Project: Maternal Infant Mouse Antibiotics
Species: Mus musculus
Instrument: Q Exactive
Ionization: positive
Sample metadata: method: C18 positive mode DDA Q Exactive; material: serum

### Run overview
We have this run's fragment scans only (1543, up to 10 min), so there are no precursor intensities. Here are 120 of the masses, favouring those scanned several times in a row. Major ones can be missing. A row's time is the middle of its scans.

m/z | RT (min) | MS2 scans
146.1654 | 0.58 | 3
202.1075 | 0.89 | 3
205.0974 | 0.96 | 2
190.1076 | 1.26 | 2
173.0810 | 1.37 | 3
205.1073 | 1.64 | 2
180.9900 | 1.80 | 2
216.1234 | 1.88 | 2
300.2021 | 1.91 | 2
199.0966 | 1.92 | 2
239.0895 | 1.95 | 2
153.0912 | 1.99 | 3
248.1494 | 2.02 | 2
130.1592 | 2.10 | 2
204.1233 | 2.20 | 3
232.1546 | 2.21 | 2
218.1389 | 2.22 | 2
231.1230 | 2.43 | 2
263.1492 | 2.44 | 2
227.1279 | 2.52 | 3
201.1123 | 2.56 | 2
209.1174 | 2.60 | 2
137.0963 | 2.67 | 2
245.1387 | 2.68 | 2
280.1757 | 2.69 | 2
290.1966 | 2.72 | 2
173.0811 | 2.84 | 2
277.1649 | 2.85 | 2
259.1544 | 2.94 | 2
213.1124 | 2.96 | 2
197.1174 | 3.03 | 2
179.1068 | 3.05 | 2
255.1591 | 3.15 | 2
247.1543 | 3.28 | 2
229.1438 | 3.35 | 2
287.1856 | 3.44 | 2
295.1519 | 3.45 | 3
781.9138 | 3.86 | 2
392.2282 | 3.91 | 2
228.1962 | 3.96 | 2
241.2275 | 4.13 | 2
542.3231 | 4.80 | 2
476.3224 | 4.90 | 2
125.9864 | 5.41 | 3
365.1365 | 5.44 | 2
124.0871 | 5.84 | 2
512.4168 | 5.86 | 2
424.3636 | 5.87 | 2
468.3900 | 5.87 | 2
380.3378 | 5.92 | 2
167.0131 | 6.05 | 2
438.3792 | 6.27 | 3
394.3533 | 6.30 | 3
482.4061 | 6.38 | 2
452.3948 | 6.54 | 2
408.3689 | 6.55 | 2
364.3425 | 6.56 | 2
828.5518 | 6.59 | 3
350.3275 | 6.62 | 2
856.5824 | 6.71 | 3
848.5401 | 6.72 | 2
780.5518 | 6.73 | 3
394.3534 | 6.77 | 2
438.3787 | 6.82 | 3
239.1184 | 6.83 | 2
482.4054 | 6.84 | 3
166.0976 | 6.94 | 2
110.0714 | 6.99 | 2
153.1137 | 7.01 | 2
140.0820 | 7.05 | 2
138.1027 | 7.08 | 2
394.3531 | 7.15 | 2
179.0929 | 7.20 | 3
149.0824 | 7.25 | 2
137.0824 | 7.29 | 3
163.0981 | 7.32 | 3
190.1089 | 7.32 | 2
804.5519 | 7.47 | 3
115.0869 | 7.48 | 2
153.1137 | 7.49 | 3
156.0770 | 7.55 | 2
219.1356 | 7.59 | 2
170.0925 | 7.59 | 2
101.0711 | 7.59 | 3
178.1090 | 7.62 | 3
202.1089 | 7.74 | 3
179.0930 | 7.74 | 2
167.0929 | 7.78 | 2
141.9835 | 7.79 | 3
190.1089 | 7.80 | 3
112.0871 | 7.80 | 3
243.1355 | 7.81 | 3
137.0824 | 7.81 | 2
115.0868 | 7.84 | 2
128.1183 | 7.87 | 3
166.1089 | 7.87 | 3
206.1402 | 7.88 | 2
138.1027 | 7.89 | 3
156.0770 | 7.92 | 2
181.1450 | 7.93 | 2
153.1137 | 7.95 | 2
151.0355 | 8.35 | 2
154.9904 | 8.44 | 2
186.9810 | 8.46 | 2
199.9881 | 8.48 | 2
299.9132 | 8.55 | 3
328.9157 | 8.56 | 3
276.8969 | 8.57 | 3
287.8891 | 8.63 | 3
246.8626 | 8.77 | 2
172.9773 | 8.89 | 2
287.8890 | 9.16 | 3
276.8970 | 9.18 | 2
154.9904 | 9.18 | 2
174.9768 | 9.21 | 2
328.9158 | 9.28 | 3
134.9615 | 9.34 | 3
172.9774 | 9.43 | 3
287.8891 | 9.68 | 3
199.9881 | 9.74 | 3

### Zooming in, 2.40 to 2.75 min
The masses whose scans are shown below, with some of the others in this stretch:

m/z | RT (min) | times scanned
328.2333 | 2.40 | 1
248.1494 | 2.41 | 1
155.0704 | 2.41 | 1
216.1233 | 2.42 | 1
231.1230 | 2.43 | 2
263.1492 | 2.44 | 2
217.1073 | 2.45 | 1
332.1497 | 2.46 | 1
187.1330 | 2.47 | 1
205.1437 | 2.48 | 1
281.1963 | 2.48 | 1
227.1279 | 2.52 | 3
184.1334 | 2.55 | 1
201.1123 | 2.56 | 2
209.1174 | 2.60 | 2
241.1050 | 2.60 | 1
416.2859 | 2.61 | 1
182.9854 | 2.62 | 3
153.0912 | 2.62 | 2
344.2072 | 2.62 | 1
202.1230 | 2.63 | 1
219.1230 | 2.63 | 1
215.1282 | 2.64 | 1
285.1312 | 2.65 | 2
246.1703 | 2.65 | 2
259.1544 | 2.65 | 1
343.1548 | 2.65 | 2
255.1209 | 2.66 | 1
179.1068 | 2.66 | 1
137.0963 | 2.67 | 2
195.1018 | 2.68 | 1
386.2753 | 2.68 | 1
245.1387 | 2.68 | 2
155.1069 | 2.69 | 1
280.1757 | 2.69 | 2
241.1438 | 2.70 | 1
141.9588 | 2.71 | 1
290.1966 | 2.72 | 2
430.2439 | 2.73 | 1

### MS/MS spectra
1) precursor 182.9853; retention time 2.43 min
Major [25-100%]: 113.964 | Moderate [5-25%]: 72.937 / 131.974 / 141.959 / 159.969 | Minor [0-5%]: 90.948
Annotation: Likely inorganic or metal-containing ion. (p = 0.80)

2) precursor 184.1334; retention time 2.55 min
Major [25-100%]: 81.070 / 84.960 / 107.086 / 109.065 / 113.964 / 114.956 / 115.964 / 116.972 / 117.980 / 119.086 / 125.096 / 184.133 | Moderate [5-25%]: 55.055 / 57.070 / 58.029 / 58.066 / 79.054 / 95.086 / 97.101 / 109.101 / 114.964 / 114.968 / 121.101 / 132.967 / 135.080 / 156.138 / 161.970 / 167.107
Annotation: Tentative composition C10H18NO2+. (p = 0.82).
Peak assignments: 55.055 = C4H7+ loss of C6H11NO2 | 57.070 = C4H9+ loss of C6H9NO2 | 58.029 = C2H4NO+ loss of C8H14O | 58.066 = C3H8N+ loss of C7H10O2 | 79.054 = C6H7+ loss of C4H11NO2 | 81.070 = C6H9+ loss of C4H9NO2 | 95.086 = C7H11+ loss of C3H7NO2 | 97.101 = C7H13+ loss of C3H5NO2 | 107.086 = C8H11+ loss of C2H7NO2 | 109.065 = C7H9O+ loss of C3H9NO | 109.101 = C8H13+ loss of C2H5NO2 | 119.086 = C9H11+ | 121.101 = C9H13+ loss of CH5NO2 | 125.096 = C8H13O+ loss of C2H5NO | 135.080 = C9H11O+ | 156.138 = C9H18NO+ loss of CO | 167.107 = C10H15O2+ loss of NH3 | 184.133 = precursor

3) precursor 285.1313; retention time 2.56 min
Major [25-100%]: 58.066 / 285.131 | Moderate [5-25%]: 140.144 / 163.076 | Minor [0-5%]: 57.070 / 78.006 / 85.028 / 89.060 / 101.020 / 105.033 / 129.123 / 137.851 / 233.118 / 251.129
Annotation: Composition C12H22NaO6+; not identified further. This ion alone may not settle the call.

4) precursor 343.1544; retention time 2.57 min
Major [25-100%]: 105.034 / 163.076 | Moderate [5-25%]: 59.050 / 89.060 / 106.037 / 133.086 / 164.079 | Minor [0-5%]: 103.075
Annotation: Tentatively Di(propylene glycol) dibenzoate, CC(COCC(C)OC(=O)c1ccccc1)OC(=O)c1ccccc1 (C20H22O5, [M+H]+). (p = 0.59). Class: Benzene and substituted derivatives.
Candidates for C20H22O5 [M+H]+, with the chance of each: Di(propylene glycol) dibenzoate, CC(COCC(C)OC(=O)c1ccccc1)OC(=O)c1ccccc1, p=0.59 | 2-(2-benzoyloxypropoxy)propyl benzoate, CC(COC(=O)c1ccccc1)OCC(C)OC(=O)c1ccccc1, p=0.11 | 3-(3-benzoyloxypropoxy)propyl benzoate, O=C(OCCCOCCCOC(=O)c1ccccc1)c1ccccc1, p=0.10 | 2-(1-benzoyloxypropan-2-yloxy)propyl benzoate, CC(COC(=O)c1ccccc1)OC(C)COC(=O)c1ccccc1, p=0.09 | none of these, p=0.11
Peak assignments: 59.050 = C3H7O+ | 103.075 = C5H11O2+ | 105.034 = C7H5O+ | 163.076 = C10H11O2+ loss of C10H12O3

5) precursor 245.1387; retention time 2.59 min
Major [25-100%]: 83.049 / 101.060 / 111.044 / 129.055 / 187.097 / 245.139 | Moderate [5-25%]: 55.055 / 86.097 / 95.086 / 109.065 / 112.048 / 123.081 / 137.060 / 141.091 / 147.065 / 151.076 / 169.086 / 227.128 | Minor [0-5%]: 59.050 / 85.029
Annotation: Composition C12H21O5+; not identified further. (p = 0.99).
Peak assignments: 55.055 = C4H7+ loss of C8H14O5 | 59.050 = C3H7O+ loss of C9H14O4 | 83.049 = C5H7O+ loss of C7H14O4 | 85.029 = C4H5O2+ loss of C8H16O3 | 95.086 = C7H11+ loss of C5H10O5 | 101.060 = C5H9O2+ loss of C7H12O3 | 109.065 = C7H9O+ loss of C5H12O4 | 111.044 = C6H7O2+ loss of C6H14O3 | 123.081 = C8H11O+ loss of C4H10O4 | 129.055 = C6H9O3+ loss of C6H12O2 | 141.091 = C8H13O2+ loss of C4H8O3 | 147.065 = C6H11O4+ loss of C6H10O | 151.076 = C9H11O2+ | 169.086 = C9H13O3+ loss of C3H8O2 | 187.097 = C9H15O4+ loss of C3H6O | 227.128 = C12H19O4+ loss of H2O | 245.139 = precursor

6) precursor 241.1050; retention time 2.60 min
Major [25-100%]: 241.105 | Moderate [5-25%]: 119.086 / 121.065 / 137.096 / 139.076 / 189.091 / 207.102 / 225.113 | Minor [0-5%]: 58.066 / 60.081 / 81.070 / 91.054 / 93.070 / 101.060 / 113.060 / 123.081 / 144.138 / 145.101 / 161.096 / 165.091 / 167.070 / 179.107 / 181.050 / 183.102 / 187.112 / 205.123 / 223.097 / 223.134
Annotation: Tentative composition C10H18NaO5+. This ion alone may not settle the call.

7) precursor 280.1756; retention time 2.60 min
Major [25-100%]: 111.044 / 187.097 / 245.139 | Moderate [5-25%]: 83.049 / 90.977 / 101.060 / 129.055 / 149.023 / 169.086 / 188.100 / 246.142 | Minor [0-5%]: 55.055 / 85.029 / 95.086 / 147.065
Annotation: [M+NH4]+ of C12H22O6; a weak lead is bis(2-hydroxypropyl) hexanedioate, CC(O)COC(=O)CCCCC(=O)OCC(C)O or something close to it. (p = 0.51). Class: Fatty Acyls.
Candidates for C12H22O6 [M+NH4]+, with the chance of each: bis(2-hydroxypropyl) hexanedioate, CC(O)COC(=O)CCCCC(=O)OCC(C)O, p=0.39 | bis(1-hydroxypropan-2-yl) hexanedioate, CC(CO)OC(=O)CCCCC(=O)OC(C)CO, p=0.07 | bis(3-hydroxypropyl) hexanedioate, O=C(CCCCC(=O)OCCCO)OCCCO, p=0.04 | none of these, p=0.50
Peak assignments: 55.055 = C4H7+ | 83.049 = C5H7O+ | 85.029 = C4H5O2+ | 95.086 = C7H11+ | 101.060 = C5H9O2+ loss of C7H17NO4 | 111.044 = C6H7O2+ | 129.055 = C6H9O3+ | 147.065 = C6H11O4+ loss of C6H15NO2 | 169.086 = C9H13O3+ | 187.097 = C9H15O4+ | 245.139 = C12H21O5+ loss of H2O + NH3

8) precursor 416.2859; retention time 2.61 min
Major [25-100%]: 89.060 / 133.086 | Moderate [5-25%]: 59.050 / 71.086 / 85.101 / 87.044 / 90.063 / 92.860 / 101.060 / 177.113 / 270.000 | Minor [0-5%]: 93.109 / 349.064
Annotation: C18H42NO9+; most likely C18H38O9 as [M+NH4]+. No structure assigned. (p = 0.79). Class: Organooxygen compounds.
Candidates for C18H38O9 [M+NH4]+, with the chance of each: 3,6,9,12,15,18,21,24-octaoxahexacosan-1-ol, CCOCCOCCOCCOCCOCCOCCOCCOCCO, p=0.41 | none of these, p=0.59
Peak assignments: 59.050 = C3H7O+ | 71.086 = C5H11+ | 85.101 = C6H13+ | 87.044 = C4H7O2+ | 89.060 = C4H9O2+ | 101.060 = C5H9O2+ | 133.086 = C6H13O3+ | 177.113 = C8H17O4+

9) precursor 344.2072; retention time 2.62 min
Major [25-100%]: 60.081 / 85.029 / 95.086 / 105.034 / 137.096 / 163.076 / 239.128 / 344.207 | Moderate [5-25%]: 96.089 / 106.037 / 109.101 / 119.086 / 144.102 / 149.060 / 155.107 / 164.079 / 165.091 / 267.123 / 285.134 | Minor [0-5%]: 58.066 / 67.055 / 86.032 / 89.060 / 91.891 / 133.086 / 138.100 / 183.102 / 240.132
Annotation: Lipid: CAR 10:2;O2 (C17H29NO6, [M+H]+). Only the carbons, unsaturation and extra oxygens of the chain are known.
Peak assignments: 58.066 = C3H8N+ | 60.081 = C3H10N+ | 67.055 = C5H7+ | 85.029 = C4H5O2+ | 89.060 = C4H9O2+ | 95.086 = C7H11+ | 105.034 = C7H5O+ | 109.101 = C8H13+ | 119.086 = C9H11+ | 133.086 = C6H13O3+ | 137.096 = C9H13O+ | 144.102 = C7H14NO2+ | 149.060 = C9H9O2+ | 155.107 = C9H15O2+ loss of C8H15NO4 | 163.076 = C10H11O2+ | 165.091 = C10H13O2+ loss of C7H17NO4 | 183.102 = C10H15O3+ loss of C7H15NO3 | 239.128 = C13H19O4+ loss of C4H11NO2 | 267.123 = C14H19O5+ | 285.134 = C14H21O6+ loss of C3H9N | 344.207 = precursor

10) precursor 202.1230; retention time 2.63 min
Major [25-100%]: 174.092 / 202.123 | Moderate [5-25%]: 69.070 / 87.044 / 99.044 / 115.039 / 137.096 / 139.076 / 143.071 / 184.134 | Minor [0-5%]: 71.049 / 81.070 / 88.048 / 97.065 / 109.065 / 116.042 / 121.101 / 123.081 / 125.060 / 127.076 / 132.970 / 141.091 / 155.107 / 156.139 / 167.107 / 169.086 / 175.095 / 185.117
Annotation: Tentative composition C13H16NO+.

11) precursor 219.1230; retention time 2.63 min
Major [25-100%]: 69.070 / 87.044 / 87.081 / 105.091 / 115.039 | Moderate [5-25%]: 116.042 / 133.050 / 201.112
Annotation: Tentatively neopentyl glycol glutarate, CC(C)(CO)COC(=O)CCCC(=O)O (C10H18O5, [M+H]+). (p = 0.64). Class: Hydroxy acids and derivatives.
Candidates for C10H18O5 [M+H]+, with the chance of each: neopentyl glycol glutarate, CC(C)(CO)COC(=O)CCCC(=O)O, p=0.64 | 5-(5-hydroxypentoxy)-5-oxopentanoic acid, O=C(O)CCCC(=O)OCCCCCO, p=0.04 | none of these, p=0.32
Peak assignments: 69.070 = C5H9+ loss of C5H10O5 | 87.044 = C4H7O2+ loss of C6H12O3 | 87.081 = C5H11O+ loss of C5H8O4 | 105.091 = C5H13O2+ loss of C5H6O3 | 115.039 = C5H7O3+ loss of C5H12O2 | 133.050 = C5H9O4+ loss of C5H10O | 201.112 = C10H17O4+ loss of H2O

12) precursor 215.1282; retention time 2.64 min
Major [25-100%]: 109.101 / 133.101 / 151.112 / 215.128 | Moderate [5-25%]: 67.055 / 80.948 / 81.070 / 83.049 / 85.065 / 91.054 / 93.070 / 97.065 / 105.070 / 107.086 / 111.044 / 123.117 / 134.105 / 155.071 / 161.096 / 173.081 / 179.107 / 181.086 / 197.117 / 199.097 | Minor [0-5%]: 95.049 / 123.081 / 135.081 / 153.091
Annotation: C11H19O4+; most likely C11H18O4 as [M+H]+. No structure assigned. (p = 0.97).
Peak assignments: 67.055 = C5H7+ loss of C6H12O4 | 81.070 = C6H9+ loss of C5H10O4 | 83.049 = C5H7O+ loss of C6H12O3 | 85.065 = C5H9O+ loss of C6H10O3 | 91.054 = C7H7+ | 93.070 = C7H9+ loss of C4H10O4 | 95.049 = C6H7O+ loss of C5H12O3 | 97.065 = C6H9O+ loss of C5H10O3 | 105.070 = C8H9+ | 107.086 = C8H11+ loss of C3H8O4 | 109.101 = C8H13+ loss of C3H6O4 | 111.044 = C6H7O2+ loss of C5H12O2 | 123.081 = C8H11O+ loss of C3H8O3 | 123.117 = C9H15+ loss of C2H4O4 | 133.101 = C10H13+ | 135.081 = C9H11O+ | 151.112 = C10H15O+ loss of CH2O2 + H2O | 153.091 = C9H13O2+ loss of C2H6O2 | 155.071 = C8H11O3+ loss of C3H8O | 161.096 = C11H13O+ loss of 3 H2O | 173.081 = C8H13O4+ loss of C3H6 | 179.107 = C11H15O2+ loss of 2 H2O | 181.086 = C10H13O3+ | 197.117 = C11H17O3+ loss of H2O | 199.097 = C10H15O4+ loss of CH4 | 215.128 = precursor

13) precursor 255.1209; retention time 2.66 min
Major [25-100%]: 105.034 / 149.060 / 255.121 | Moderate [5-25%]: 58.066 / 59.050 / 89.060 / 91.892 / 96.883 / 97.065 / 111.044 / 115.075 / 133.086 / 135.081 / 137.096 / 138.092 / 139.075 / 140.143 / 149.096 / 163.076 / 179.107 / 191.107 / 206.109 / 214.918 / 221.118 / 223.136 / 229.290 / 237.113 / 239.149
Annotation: C11H20NaO5+; most likely C11H20O5 as [M+Na]+. No structure assigned. This ion alone may not settle the call. (p = 0.92).
Peak assignments: 59.050 = C3H7O+ loss of C8H13NaO4 | 89.060 = C4H9O2+ loss of C7H11NaO3 | 97.065 = C6H9O+ loss of C5H11NaO4 | 105.034 = C7H5O+ | 111.044 = C6H7O2+ | 115.075 = C6H11O2+ loss of C5H9NaO3 | 133.086 = C6H13O3+ loss of C5H7NaO2 | 135.081 = C9H11O+ | 137.096 = C9H13O+ | 139.075 = C8H11O2+ | 149.060 = C9H9O2+ | 149.096 = C10H13O+ | 163.076 = C10H11O2+ | 179.107 = C11H15O2+ | 255.121 = precursor

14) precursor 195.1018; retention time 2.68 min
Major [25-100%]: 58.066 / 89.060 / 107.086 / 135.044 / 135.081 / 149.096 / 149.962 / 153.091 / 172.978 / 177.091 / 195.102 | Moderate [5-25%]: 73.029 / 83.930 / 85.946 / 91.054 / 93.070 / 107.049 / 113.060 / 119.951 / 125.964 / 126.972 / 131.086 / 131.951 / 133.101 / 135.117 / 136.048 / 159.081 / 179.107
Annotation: Composition C11H15O3+; not identified further. (p = 1.00).
Candidates for C11H14O3 [M+H]+, with the chance of each: Dehydrololiolide, (R)-, CC1(C)CC(=O)CC2(C)OC(=O)C=C12, p=0.05 | Pestalafuranone J, CC=CC1=C(C=CCCO)COC1=O, p=0.05 | Pestalafuranone A, CC=CC1=C(CCC(C)=O)COC1=O, p=0.03 | none of these, p=0.87
Peak assignments: 73.029 = C3H5O2+ loss of C8H10O | 91.054 = C7H7+ loss of C4H8O3 | 93.070 = C7H9+ loss of C4H6O3 | 107.049 = C7H7O+ loss of C4H8O2 | 107.086 = C8H11+ loss of C3H4O3 | 113.060 = C6H9O2+ loss of C5H6O | 131.086 = C10H11+ loss of CH2O2 + H2O | 133.101 = C10H13+ loss of CH2O3 | 135.044 = C8H7O2+ loss of C3H8O | 135.081 = C9H11O+ loss of C2H4O2 | 149.096 = C10H13O+ loss of CH2O2 | 153.091 = C9H13O2+ loss of C2H2O | 159.081 = C11H11O+ loss of 2 H2O | 177.091 = C11H13O2+ loss of H2O | 195.102 = precursor

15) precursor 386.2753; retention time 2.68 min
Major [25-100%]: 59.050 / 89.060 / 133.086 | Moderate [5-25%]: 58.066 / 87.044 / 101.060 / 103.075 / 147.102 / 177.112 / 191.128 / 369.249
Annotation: C17H40NO8+; most likely C17H36O8 as [M+NH4]+. No structure assigned. (p = 0.98). Class: Organooxygen compounds.
Peak assignments: 59.050 = C3H7O+ | 87.044 = C4H7O2+ | 89.060 = C4H9O2+ | 101.060 = C5H9O2+ | 103.075 = C5H11O2+ | 133.086 = C6H13O3+ | 147.102 = C7H15O3+ | 177.112 = C8H17O4+ | 191.128 = C9H19O4+ | 369.249 = C17H37O8+ loss of NH3

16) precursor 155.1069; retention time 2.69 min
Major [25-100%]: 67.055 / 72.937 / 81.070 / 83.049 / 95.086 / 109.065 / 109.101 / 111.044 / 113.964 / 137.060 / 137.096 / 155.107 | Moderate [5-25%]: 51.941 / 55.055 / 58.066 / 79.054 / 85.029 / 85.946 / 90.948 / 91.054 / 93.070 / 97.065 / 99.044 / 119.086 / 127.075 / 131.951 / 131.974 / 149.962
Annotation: C9H15O2+; most likely C9H14O2 as [M+H]+. No structure assigned. (p = 0.92).
Candidates for C9H14O2 [M+H]+, with the chance of each: 4-methyloct-3-ene-2,7-dione, CC(=O)C=C(C)CCC(C)=O, p=0.06 | 3-methyloct-3-ene-2,7-dione, CC(=O)CCC=C(C)C(C)=O, p=0.06 | none of these, p=0.88
Peak assignments: 55.055 = C4H7+ loss of C5H8O2 | 67.055 = C5H7+ loss of C4H8O2 | 79.054 = C6H7+ loss of C3H8O2 | 81.070 = C6H9+ loss of C3H6O2 | 83.049 = C5H7O+ loss of C4H8O | 85.029 = C4H5O2+ loss of C5H10 | 91.054 = C7H7+ | 93.070 = C7H9+ loss of C2H6O2 | 95.086 = C7H11+ loss of C2H4O2 | 97.065 = C6H9O+ loss of C3H6O | 99.044 = C5H7O2+ loss of C4H8 | 109.065 = C7H9O+ loss of C2H6O | 109.101 = C8H13+ loss of CH2O2 | 111.044 = C6H7O2+ loss of C3H8 | 119.086 = C9H11+ loss of 2 H2O | 127.075 = C7H11O2+ loss of C2H4 | 137.096 = C9H13O+ loss of H2O | 155.107 = precursor

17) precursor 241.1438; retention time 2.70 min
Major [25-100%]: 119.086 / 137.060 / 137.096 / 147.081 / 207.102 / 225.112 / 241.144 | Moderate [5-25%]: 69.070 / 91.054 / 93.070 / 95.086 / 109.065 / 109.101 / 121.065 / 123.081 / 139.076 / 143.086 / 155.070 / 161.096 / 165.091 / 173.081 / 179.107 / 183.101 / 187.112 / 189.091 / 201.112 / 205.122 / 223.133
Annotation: Composition C13H21O4+; not identified further. (p = 0.97).
Peak assignments: 69.070 = C5H9+ loss of C8H12O4 | 91.054 = C7H7+ loss of C6H14O4 | 93.070 = C7H9+ loss of C6H12O4 | 95.086 = C7H11+ loss of C6H10O4 | 109.065 = C7H9O+ loss of C6H12O3 | 109.101 = C8H13+ loss of C5H8O4 | 119.086 = C9H11+ loss of C4H10O4 | 121.065 = C8H9O+ loss of C5H12O3 | 123.081 = C8H11O+ loss of C5H10O3 | 137.060 = C8H9O2+ loss of C5H12O2 | 137.096 = C9H13O+ loss of C4H8O3 | 139.076 = C8H11O2+ loss of C5H10O2 | 143.086 = C11H11+ | 147.081 = C10H11O+ | 155.070 = C8H11O3+ loss of C5H10O | 161.096 = C11H13O+ | 165.091 = C10H13O2+ loss of C3H8O2 | 173.081 = C8H13O4+ loss of C5H8 | 179.107 = C11H15O2+ loss of C2H6O2 | 183.101 = C10H15O3+ loss of C3H6O | 187.112 = C13H15O+ loss of 3 H2O | 189.091 = C12H13O2+ | 201.112 = C10H17O4+ loss of C3H4 | 205.122 = C13H17O2+ loss of 2 H2O | 207.102 = C12H15O3+ | 223.133 = C13H19O3+ loss of H2O | 225.112 = C12H17O4+ loss of CH4 | 241.144 = precursor

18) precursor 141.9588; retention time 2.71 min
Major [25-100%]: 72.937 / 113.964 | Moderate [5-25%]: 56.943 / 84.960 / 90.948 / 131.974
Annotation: Likely inorganic or metal-containing ion. (p = 0.80)

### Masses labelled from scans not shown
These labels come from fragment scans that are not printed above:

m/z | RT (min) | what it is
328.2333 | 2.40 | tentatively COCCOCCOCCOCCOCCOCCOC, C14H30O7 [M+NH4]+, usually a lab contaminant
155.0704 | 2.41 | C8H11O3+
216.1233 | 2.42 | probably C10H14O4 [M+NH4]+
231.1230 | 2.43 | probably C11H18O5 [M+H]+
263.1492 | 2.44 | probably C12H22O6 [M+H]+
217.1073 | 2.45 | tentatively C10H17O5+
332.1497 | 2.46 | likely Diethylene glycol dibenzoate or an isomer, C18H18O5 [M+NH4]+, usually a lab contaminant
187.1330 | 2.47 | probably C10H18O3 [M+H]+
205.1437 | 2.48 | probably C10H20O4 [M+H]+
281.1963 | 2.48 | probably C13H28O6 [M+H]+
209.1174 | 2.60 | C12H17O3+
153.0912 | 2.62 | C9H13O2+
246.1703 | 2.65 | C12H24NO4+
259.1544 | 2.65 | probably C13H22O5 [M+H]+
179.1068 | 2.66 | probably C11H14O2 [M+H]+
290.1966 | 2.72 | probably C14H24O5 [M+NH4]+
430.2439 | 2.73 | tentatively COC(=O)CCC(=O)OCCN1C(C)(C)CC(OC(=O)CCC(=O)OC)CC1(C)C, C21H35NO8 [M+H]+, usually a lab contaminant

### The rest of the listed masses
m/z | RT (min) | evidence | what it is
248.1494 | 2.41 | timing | probably [M+NH4]+ of the molecule that gives 231.1230 (C11H18O5)
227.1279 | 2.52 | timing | probably [M+H-2H2O]+ of the molecule that gives 263.1492 (C12H22O6)
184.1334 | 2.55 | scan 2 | tentatively C10H18NO2+
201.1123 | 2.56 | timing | probably [M+H-H2O]+ of the molecule that gives 219.1230 (tentatively neopentyl glycol glutarate)
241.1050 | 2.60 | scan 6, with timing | probably [M+Na]+ of the molecule that gives 219.1230 (tentatively neopentyl glycol glutarate)
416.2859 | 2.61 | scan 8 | probably C18H38O9 [M+NH4]+
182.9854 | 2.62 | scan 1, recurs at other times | probably an inorganic or metal-containing ion (perhaps background, or a peak's tail)
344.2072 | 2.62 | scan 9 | CAR 10:2;O2, C17H29NO6 [M+H]+
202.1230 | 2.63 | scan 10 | tentatively C13H16NO+
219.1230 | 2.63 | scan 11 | tentatively neopentyl glycol glutarate, C10H18O5 [M+H]+
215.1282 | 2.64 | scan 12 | probably C11H18O4 [M+H]+
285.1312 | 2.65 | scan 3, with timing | probably [M+Na]+ of the molecule that gives 280.1757 (tentatively bis(2-hydroxypropyl) hexanedioate or an isomer), usually a lab contaminant
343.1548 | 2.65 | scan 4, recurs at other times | tentatively Di(propylene glycol) dibenzoate, C20H22O5 [M+H]+, usually a lab contaminant (perhaps background, or a peak's tail)
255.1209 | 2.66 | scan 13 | probably C11H20O5 [M+Na]+
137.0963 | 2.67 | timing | probably [M+H-H2O]+ of the molecule that gives 155.1069 (C9H14O2)
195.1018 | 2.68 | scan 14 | C11H15O3+
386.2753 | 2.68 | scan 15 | probably C17H36O8 [M+NH4]+
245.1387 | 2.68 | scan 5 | C12H21O5+
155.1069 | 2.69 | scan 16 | probably C9H14O2 [M+H]+
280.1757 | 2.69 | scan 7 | tentatively bis(2-hydroxypropyl) hexanedioate or an isomer, C12H22O6 [M+NH4]+, usually a lab contaminant
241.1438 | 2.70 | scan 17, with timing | probably [M+H-H2O]+ of the molecule that gives 259.1544 (C13H22O5)
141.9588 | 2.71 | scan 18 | probably an inorganic or metal-containing ion

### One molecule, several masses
- At 2.43 min, 2 masses probably come from one molecule, C11H18O5: 231.1230 [M+H]+ and 248.1494 [M+NH4]+.
- At 2.44 min, 2 masses probably come from one molecule, C12H22O6: 263.1492 [M+H]+ and 227.1279 [M+H-2H2O]+.
- At 2.63 min, 3 masses probably come from one molecule, tentatively neopentyl glycol glutarate (C10H18O5): 219.1230 [M+H]+, 241.1050 [M+Na]+ and 201.1123 [M+H-H2O]+.
- At 2.65 min, 2 masses probably come from one molecule, C13H22O5: 259.1544 [M+H]+ and 241.1438 [M+H-H2O]+.
- At 2.69 min, 2 masses probably come from one molecule, C9H14O2: 155.1069 [M+H]+ and 137.0963 [M+H-H2O]+.
- At 2.69 min, 2 masses probably come from one molecule, tentatively bis(2-hydroxypropyl) hexanedioate or an isomer (C12H22O6), usually a lab contaminant: 280.1757 [M+NH4]+ and 285.1312 [M+Na]+.